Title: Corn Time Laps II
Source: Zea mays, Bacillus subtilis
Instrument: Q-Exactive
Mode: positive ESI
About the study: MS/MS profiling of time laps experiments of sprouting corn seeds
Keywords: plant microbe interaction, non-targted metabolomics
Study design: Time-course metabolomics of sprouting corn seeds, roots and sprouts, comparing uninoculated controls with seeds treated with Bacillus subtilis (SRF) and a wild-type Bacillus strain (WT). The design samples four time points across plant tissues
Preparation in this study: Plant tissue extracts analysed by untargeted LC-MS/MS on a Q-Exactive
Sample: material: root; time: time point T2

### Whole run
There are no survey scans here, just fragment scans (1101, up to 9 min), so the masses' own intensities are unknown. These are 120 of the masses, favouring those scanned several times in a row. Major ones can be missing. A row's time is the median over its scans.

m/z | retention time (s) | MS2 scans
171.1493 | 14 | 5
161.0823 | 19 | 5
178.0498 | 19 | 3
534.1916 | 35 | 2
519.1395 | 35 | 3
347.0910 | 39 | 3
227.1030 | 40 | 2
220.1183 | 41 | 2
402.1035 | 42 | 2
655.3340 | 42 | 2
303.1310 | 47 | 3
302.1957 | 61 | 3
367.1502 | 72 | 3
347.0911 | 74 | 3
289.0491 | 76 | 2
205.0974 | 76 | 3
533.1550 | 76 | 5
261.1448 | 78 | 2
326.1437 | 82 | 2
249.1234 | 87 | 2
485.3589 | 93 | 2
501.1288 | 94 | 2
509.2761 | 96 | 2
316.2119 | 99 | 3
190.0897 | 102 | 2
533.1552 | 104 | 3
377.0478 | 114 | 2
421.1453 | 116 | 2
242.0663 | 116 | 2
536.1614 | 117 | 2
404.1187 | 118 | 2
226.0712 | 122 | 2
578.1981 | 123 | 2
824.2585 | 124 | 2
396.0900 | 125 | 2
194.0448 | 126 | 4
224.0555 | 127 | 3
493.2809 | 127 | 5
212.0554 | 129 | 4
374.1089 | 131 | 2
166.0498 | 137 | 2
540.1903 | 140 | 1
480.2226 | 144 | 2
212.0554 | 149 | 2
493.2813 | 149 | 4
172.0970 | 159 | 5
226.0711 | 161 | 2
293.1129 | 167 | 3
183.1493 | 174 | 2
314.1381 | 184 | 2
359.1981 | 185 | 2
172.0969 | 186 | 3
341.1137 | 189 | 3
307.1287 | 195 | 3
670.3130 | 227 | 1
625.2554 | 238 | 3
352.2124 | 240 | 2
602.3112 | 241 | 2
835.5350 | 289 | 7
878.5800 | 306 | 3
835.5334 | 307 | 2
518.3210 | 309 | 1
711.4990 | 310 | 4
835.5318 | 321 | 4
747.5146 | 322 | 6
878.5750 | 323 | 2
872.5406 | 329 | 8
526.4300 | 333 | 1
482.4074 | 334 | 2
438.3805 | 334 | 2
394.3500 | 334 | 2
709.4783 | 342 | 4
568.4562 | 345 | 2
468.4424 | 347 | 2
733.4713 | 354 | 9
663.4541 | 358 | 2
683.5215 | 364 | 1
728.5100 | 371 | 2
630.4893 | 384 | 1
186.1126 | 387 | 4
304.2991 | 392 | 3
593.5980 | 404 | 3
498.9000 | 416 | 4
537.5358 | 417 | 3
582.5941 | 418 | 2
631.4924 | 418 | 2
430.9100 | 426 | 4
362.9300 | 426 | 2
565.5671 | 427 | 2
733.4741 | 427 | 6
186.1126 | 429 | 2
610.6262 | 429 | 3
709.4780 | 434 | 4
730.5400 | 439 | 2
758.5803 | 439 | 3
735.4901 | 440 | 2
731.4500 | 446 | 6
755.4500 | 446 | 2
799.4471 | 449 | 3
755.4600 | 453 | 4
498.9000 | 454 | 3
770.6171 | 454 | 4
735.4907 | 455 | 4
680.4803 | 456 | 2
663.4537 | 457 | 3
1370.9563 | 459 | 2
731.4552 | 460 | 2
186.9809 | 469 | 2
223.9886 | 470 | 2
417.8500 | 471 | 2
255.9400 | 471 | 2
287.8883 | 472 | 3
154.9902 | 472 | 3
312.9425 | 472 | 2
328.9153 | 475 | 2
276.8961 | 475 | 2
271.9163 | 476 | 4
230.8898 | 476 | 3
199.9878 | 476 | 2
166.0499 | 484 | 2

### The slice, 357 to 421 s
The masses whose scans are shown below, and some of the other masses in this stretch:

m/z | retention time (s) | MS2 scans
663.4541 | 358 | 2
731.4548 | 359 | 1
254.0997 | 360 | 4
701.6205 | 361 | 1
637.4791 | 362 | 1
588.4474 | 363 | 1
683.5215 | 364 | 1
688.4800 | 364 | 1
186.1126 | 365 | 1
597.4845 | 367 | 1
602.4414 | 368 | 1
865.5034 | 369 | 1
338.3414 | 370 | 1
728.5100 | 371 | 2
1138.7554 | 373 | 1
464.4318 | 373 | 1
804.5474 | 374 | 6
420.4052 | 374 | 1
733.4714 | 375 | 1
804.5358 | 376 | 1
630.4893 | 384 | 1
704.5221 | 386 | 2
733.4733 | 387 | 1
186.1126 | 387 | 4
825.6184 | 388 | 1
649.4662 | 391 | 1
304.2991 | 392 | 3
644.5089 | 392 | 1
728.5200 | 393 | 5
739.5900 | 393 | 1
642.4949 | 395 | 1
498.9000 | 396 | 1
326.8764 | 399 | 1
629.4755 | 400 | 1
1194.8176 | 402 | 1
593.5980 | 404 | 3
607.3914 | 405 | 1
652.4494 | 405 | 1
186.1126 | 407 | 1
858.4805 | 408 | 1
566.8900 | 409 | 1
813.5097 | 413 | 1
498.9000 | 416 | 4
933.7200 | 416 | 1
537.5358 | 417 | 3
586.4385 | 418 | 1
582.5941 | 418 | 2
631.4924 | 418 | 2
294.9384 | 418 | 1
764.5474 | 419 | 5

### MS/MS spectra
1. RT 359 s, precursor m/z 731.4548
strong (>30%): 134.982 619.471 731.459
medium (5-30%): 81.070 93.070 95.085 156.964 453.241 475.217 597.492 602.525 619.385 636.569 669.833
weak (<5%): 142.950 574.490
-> By mass alone: 95.085 C7H11+, 93.070 C7H9+, 81.070 C6H9+. No formula scored well. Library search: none.

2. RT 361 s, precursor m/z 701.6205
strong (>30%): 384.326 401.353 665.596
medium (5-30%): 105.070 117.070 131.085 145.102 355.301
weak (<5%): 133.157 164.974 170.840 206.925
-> Tentatively CCCCCCC(O)CCCCCCCCCCC(=O)NCc1cccc(CNC(=O)CCCCCCCCCCC(O)CCCCCC)c1 or a related isomer (C44H80N2O4, [M+H]+). Confidence 0.52. Class: Fatty Acyls.
Assigned peaks:
- 665.596 = C44H77N2O2+
- 401.353 = C26H45N2O+
- 384.326 = C26H42NO+
- 355.301 = C25H39O+
- 145.102 = C11H13+
- 131.085 = C10H11+
- 117.070 = C9H9+
- 105.070 = C8H9+

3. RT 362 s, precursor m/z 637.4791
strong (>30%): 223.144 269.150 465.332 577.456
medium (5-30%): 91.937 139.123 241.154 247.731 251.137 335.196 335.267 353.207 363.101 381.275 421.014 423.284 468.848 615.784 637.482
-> Likely formula C36H64N2O7 ([M+H]+, ion C36H65N2O7+). This ion alone may not settle the call. Confidence 0.81.
Assigned peaks:
- 637.482 = precursor
- 577.456 = C34H61N2O5+
- 465.332 = C26H45N2O5+
- 423.284 = C23H39N2O5+
- 381.275 = C21H37N2O4+
- 353.207 = C18H29N2O5+
- 335.196 = C18H27N2O4+
- 269.150 = C13H21N2O4+
- 241.154 = C12H21N2O3+
- 223.144 = C12H19N2O2+
- 139.123 = C8H15N2+

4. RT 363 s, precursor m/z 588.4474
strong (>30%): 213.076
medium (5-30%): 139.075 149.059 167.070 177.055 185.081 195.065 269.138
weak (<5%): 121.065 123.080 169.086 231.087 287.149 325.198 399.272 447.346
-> Likely formula C32H58O8 ([M+NH4]+, ion C32H62NO8+). Confidence 0.88. Class: Carboxylic acids and derivatives.
Assigned peaks:
- 287.149 = C14H23O6+
- 269.138 = C14H21O5+
- 213.076 = C10H13O5+
- 195.065 = C10H11O4+
- 185.081 = C9H13O4+
- 177.055 = C10H9O3+
- 167.070 = C9H11O3+
- 149.059 = C9H9O2+
- 139.075 = C8H11O2+
- 121.065 = C8H9O+
Structure candidates for C32H58O8 [M+NH4]+, most likely first:
- tris(2-ethylhexyl) 2-acetyloxypropane-1,2,3-tricarboxylate, CCCCC(CC)COC(=O)CC(CC(=O)OCC(CC)CCCC)(OC(C)=O)C(=O)OCC(CC)CCCC 0.27
- not listed 0.73

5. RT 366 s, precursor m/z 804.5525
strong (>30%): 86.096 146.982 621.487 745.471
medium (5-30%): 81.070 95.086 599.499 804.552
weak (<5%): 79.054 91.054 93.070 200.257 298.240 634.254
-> A weak lead: PC 36:4, C44H80NO8P, [M+Na]+. Confidence 0.58.
Assigned peaks:
- 804.552 = precursor
- 599.499 = C37H68NaO4+
- 146.982 = C2H5NaO4P+
- 95.086 = C7H11+
- 86.096 = C5H12N+
- 81.070 = C6H9+

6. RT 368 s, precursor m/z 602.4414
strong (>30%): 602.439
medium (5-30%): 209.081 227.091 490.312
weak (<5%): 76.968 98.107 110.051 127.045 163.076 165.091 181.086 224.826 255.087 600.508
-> Tentative composition C34H61NNaO6+. This scan alone may not settle the call. Confidence 0.71.
Assigned peaks:
- 602.439 = precursor
- 490.312 = C26H45NNaO6+
- 255.087 = C12H15O6+
- 227.091 = C11H15O5+
- 209.081 = C11H13O4+
- 181.086 = C10H13O3+
- 165.091 = C10H13O2+
- 163.076 = C10H11O2+

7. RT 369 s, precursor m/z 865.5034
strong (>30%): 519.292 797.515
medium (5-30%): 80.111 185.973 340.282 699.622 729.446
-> Tentatively Spiramycin, COC1C(O)CC(=O)OC(C)CC=CC=CC(OC2CCC(N(C)C)C(C)O2)C(C)CC(CC=O)C1OC1OC(C)C(OC2CC(C)(O)C(O)C(C)O2)C(N(C)C)C1O (C43H74N2O14, [M+Na]+). Confidence 0.52.
Assigned peaks:
- 340.282 = C18H39NNaO3+

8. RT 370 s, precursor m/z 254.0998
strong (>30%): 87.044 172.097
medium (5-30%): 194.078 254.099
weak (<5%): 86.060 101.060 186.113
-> Tentatively 2-[acetyl(2-acetyloxyethyl)amino]ethyl acetate, CC(=O)OCCN(CCOC(C)=O)C(C)=O (C10H17NO5, [M+Na]+). Confidence 0.65. Class: Carboxylic acids and derivatives.
Assigned peaks:
- 254.099 = precursor
- 194.078 = C8H13NNaO3+
- 172.097 = C8H14NO3+
- 87.044 = C4H7O2+
Structure candidates for C10H17NO5 [M+Na]+, most likely first:
- 2-[acetyl(2-acetyloxyethyl)amino]ethyl acetate, CC(=O)OCCN(CCOC(C)=O)C(C)=O 0.65
- not listed 0.35

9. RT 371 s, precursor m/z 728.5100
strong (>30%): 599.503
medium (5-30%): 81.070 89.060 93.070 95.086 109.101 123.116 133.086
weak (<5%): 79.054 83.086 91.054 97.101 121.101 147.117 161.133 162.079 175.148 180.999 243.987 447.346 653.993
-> Tentative formulas, best first: C43H70NO8+, score 0.57. The first would be C43H69NO8 as [M+H]+. Under C43H70NO8+: peaks explained: 599.503 C39H67O4+, 447.346 C28H47O4+, 161.133 C12H17+, 147.117 C11H15+, 123.116 C9H15+, 121.101 C9H13+, 109.101 C8H13+, 97.101 C7H13+, 95.086 C7H11+, 93.070 C7H9+, 83.086 C6H11+, 81.070 C6H9+, 79.054 C6H7+. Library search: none.

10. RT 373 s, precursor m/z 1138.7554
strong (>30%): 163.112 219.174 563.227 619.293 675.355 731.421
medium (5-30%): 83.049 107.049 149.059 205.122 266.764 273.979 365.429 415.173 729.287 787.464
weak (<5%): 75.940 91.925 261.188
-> Tentative composition C69H104NO12+. Confidence 0.55.
Assigned peaks:
- 787.464 = C44H67O12+
- 729.287 = C41H45O12+
- 415.173 = C23H27O7+
- 219.174 = C15H23O+
- 205.122 = C13H17O2+
- 163.112 = C11H15O+
- 149.059 = C9H9O2+
- 107.049 = C7H7O+
- 83.049 = C5H7O+

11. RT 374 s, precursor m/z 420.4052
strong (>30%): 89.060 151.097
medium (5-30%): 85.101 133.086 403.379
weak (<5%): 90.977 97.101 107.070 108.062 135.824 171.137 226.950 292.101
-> Tentatively 2-[2-(2-octadecoxyethoxy)ethoxy]ethanol, CCCCCCCCCCCCCCCCCCOCCOCCOCCO or a related isomer (C24H50O4, [M+NH4]+). Confidence 0.65. Class: Organooxygen compounds.
Assigned peaks:
- 403.379 = C24H51O4+
- 151.097 = C6H15O4+
- 107.070 = C4H11O3+
- 85.101 = C6H13+

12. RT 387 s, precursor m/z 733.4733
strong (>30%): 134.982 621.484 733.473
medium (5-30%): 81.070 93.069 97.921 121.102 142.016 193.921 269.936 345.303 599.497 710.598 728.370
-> Tentatively CCCCCC=CCC=CCCCCCCCC(=O)OCC(COP(=O)(O)OC)OC(=O)CCCCCCCC=CCC=CCCCCC or a related isomer (C40H71O8P, [M+Na]+). Confidence 0.60.
Assigned peaks:
- 733.473 = precursor
- 134.982 = CH5NaO4P+
- 121.102 = C9H13+
- 93.069 = C7H9+
- 81.070 = C6H9+

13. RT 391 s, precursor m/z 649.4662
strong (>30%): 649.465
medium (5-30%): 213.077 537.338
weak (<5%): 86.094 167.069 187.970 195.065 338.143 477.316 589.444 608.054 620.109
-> Likely formula C36H66O8 ([M+Na]+, ion C36H66NaO8+). Confidence 0.89. Class: Carboxylic acids and derivatives.
Assigned peaks:
- 649.465 = precursor
- 589.444 = C34H62NaO6+
- 537.338 = C28H50NaO8+
- 477.316 = C26H46NaO6+
- 213.077 = C10H13O5+
- 195.065 = C10H11O4+
- 167.069 = C9H11O3+

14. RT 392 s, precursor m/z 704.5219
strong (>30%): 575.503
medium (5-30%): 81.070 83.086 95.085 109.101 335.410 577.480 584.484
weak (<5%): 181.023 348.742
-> Tentatively CCCCCC=CCC=CCCCCCCCC(=O)OC(COC(=O)CCCCCCCCCCCCCCC)COP(=O)(O)OC or a related isomer (C38H71O8P, [M+NH4]+). Confidence 0.52. Class: Glycerophospholipids.
Assigned peaks:
- 577.480 = C36H65O5+
- 575.503 = C37H67O4+
- 109.101 = C8H13+
- 95.085 = C7H11+
- 83.086 = C6H11+
- 81.070 = C6H9+

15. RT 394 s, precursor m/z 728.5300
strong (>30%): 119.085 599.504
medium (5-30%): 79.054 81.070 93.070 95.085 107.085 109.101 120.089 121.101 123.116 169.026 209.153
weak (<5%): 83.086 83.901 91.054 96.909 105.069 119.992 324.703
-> Tentative formulas, best first: C40H74NO10+, score 0.56; C38H75NNaO10+, score 0.10. Under C40H74NO10+: fragments: 599.504 C39H67O4+, 209.153 C13H21O2+, 123.116 C9H15+, 121.101 C9H13+, 119.085 C9H11+, 109.101 C8H13+, 107.085 C8H11+, 105.069 C8H9+, 95.085 C7H11+, 93.070 C7H9+, 83.086 C6H11+, 81.070 C6H9+, 79.054 C6H7+. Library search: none.

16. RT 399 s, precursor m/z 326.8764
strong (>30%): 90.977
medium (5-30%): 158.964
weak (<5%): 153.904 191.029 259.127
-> Likely salt cluster ion: C2H4O4Cl2F3Na3K+. Confidence 0.96.

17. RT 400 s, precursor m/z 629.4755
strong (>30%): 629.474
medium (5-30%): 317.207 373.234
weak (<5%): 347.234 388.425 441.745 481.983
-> Tentative composition C37H66NaO6+.
Assigned peaks:
- 629.474 = precursor
- 373.234 = C21H34NaO4+
- 317.207 = C18H30NaO3+

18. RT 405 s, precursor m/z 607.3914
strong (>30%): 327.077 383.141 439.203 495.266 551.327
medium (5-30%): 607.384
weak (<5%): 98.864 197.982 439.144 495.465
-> Likely formula C38H55O4P ([M+H]+, ion C38H56O4P+). Confidence 0.86.
Assigned peaks:
- 607.384 = precursor
- 551.327 = C34H48O4P+
- 495.266 = C30H40O4P+
- 439.203 = C26H32O4P+
- 383.141 = C22H24O4P+
- 327.077 = C18H16O4P+
Structure candidates for C38H55O4P [M+H]+, most likely first:
- CC(C)(C)c1ccc(OP(=O)(Oc2ccc(C(C)(C)C)cc2C(C)(C)C)Oc2ccc(C(C)(C)C)cc2C(C)(C)C)cc1 (in silico) 0.16
- (2-tert-butylphenyl) bis(2,4-ditert-butylphenyl) phosphate, CC(C)(C)c1ccc(OP(=O)(Oc2ccccc2C(C)(C)C)Oc2ccc(C(C)(C)C)cc2C(C)(C)C)c(C(C)(C)C)c1 0.04
- not listed 0.80

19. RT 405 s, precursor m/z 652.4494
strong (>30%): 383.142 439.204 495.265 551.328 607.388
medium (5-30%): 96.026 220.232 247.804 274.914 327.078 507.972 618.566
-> Tentative formulas, best first: C40H63NO4P+, score 0.16. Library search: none.

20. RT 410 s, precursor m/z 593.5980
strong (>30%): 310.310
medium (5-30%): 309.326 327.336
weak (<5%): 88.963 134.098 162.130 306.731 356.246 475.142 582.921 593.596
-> [M+H]+ of C38H76N2O2; probably CCCCCCCCCCCCCCCCCC(=O)NCCNC(=O)CCCCCCCCCCCCCCCCC or a near isomer. Confidence 0.74. Class: Fatty Acyls.
Assigned peaks:
- 593.596 = precursor
- 327.336 = C20H43N2O+
- 310.310 = C20H40NO+
- 309.326 = C20H41N2+

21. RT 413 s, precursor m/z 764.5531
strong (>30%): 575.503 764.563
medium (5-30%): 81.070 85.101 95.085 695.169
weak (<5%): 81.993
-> By mass alone: 95.085 C7H11+, 85.101 C6H13+, 81.070 C6H9+. No formula scored well. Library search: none.

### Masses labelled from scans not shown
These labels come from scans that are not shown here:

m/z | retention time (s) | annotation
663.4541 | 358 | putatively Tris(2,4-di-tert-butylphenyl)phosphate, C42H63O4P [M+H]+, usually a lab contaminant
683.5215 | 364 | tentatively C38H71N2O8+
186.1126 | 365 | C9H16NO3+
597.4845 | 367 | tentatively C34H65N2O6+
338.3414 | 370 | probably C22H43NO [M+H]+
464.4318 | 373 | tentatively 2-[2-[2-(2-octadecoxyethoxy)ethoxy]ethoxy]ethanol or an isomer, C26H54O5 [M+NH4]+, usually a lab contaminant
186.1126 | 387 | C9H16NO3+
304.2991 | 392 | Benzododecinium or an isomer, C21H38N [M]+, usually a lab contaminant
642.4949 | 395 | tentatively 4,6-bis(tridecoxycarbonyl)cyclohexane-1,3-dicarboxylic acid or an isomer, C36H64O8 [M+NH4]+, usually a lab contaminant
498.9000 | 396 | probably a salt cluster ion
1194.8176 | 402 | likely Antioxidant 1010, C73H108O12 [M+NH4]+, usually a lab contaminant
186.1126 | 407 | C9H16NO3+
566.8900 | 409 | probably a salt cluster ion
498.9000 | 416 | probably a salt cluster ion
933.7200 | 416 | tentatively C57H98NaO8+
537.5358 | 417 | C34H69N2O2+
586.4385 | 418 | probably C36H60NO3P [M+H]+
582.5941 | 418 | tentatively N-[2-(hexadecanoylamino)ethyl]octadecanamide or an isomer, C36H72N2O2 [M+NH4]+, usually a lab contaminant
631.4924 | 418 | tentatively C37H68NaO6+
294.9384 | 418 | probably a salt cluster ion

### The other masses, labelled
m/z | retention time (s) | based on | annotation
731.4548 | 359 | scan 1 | not assigned
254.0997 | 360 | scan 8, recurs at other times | tentatively 2-[acetyl(2-acetyloxyethyl)amino]ethyl acetate, C10H17NO5 [M+Na]+, usually a lab contaminant (perhaps background, or a peak's tail)
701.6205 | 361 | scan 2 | tentatively CCCCCCC(O)CCCCCCCCCCC(=O)NCc1cccc(CNC(=O)CCCCCCCCCCC(O)CCCCCC)c1 or an isomer, C44H80N2O4 [M+H]+, usually a lab contaminant
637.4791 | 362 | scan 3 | probably C36H64N2O7 [M+H]+
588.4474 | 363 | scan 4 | probably C32H58O8 [M+NH4]+
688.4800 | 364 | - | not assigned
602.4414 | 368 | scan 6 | tentatively C34H61NNaO6+
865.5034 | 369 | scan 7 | tentatively Spiramycin, C43H74N2O14 [M+Na]+
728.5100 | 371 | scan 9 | not assigned
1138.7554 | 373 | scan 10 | tentatively C69H104NO12+
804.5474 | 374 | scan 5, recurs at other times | tentatively PC 36:4, C44H80NO8P [M+Na]+ (perhaps background, or a peak's tail)
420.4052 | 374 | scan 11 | tentatively 2-[2-(2-octadecoxyethoxy)ethoxy]ethanol or an isomer, C24H50O4 [M+NH4]+, usually a lab contaminant
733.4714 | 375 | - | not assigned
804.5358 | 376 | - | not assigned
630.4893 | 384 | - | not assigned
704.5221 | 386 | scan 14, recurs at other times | tentatively CCCCCC=CCC=CCCCCCCCC(=O)OC(COC(=O)CCCCCCCCCCCCCCC)COP(=O)(O)OC or an isomer, C38H71O8P [M+NH4]+ (perhaps background, or a peak's tail)
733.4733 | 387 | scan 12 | tentatively CCCCCC=CCC=CCCCCCCCC(=O)OCC(COP(=O)(O)OC)OC(=O)CCCCCCCC=CCC=CCCCCC or an isomer, C40H71O8P [M+Na]+
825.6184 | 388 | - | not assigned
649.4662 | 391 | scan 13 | probably C36H66O8 [M+Na]+
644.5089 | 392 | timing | probably [M+NH4]+ of the molecule that gives 649.4662 (C36H66O8)
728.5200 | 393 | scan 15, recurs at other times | not assigned (perhaps background, or a peak's tail)
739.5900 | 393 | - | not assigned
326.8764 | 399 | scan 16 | probably a salt cluster ion
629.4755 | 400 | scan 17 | tentatively C37H66NaO6+
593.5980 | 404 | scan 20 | likely CCCCCCCCCCCCCCCCCC(=O)NCCNC(=O)CCCCCCCCCCCCCCCCC or an isomer, C38H76N2O2 [M+H]+, usually a lab contaminant
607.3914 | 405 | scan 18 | probably C38H55O4P [M+H]+
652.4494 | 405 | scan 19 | not assigned
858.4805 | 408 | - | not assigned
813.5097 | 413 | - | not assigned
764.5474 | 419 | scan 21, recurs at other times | not assigned (perhaps background, or a peak's tail)

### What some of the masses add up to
- At 391 s, 2 masses probably come from one molecule, C36H66O8: 649.4662 [M+Na]+ and 644.5089 [M+NH4]+.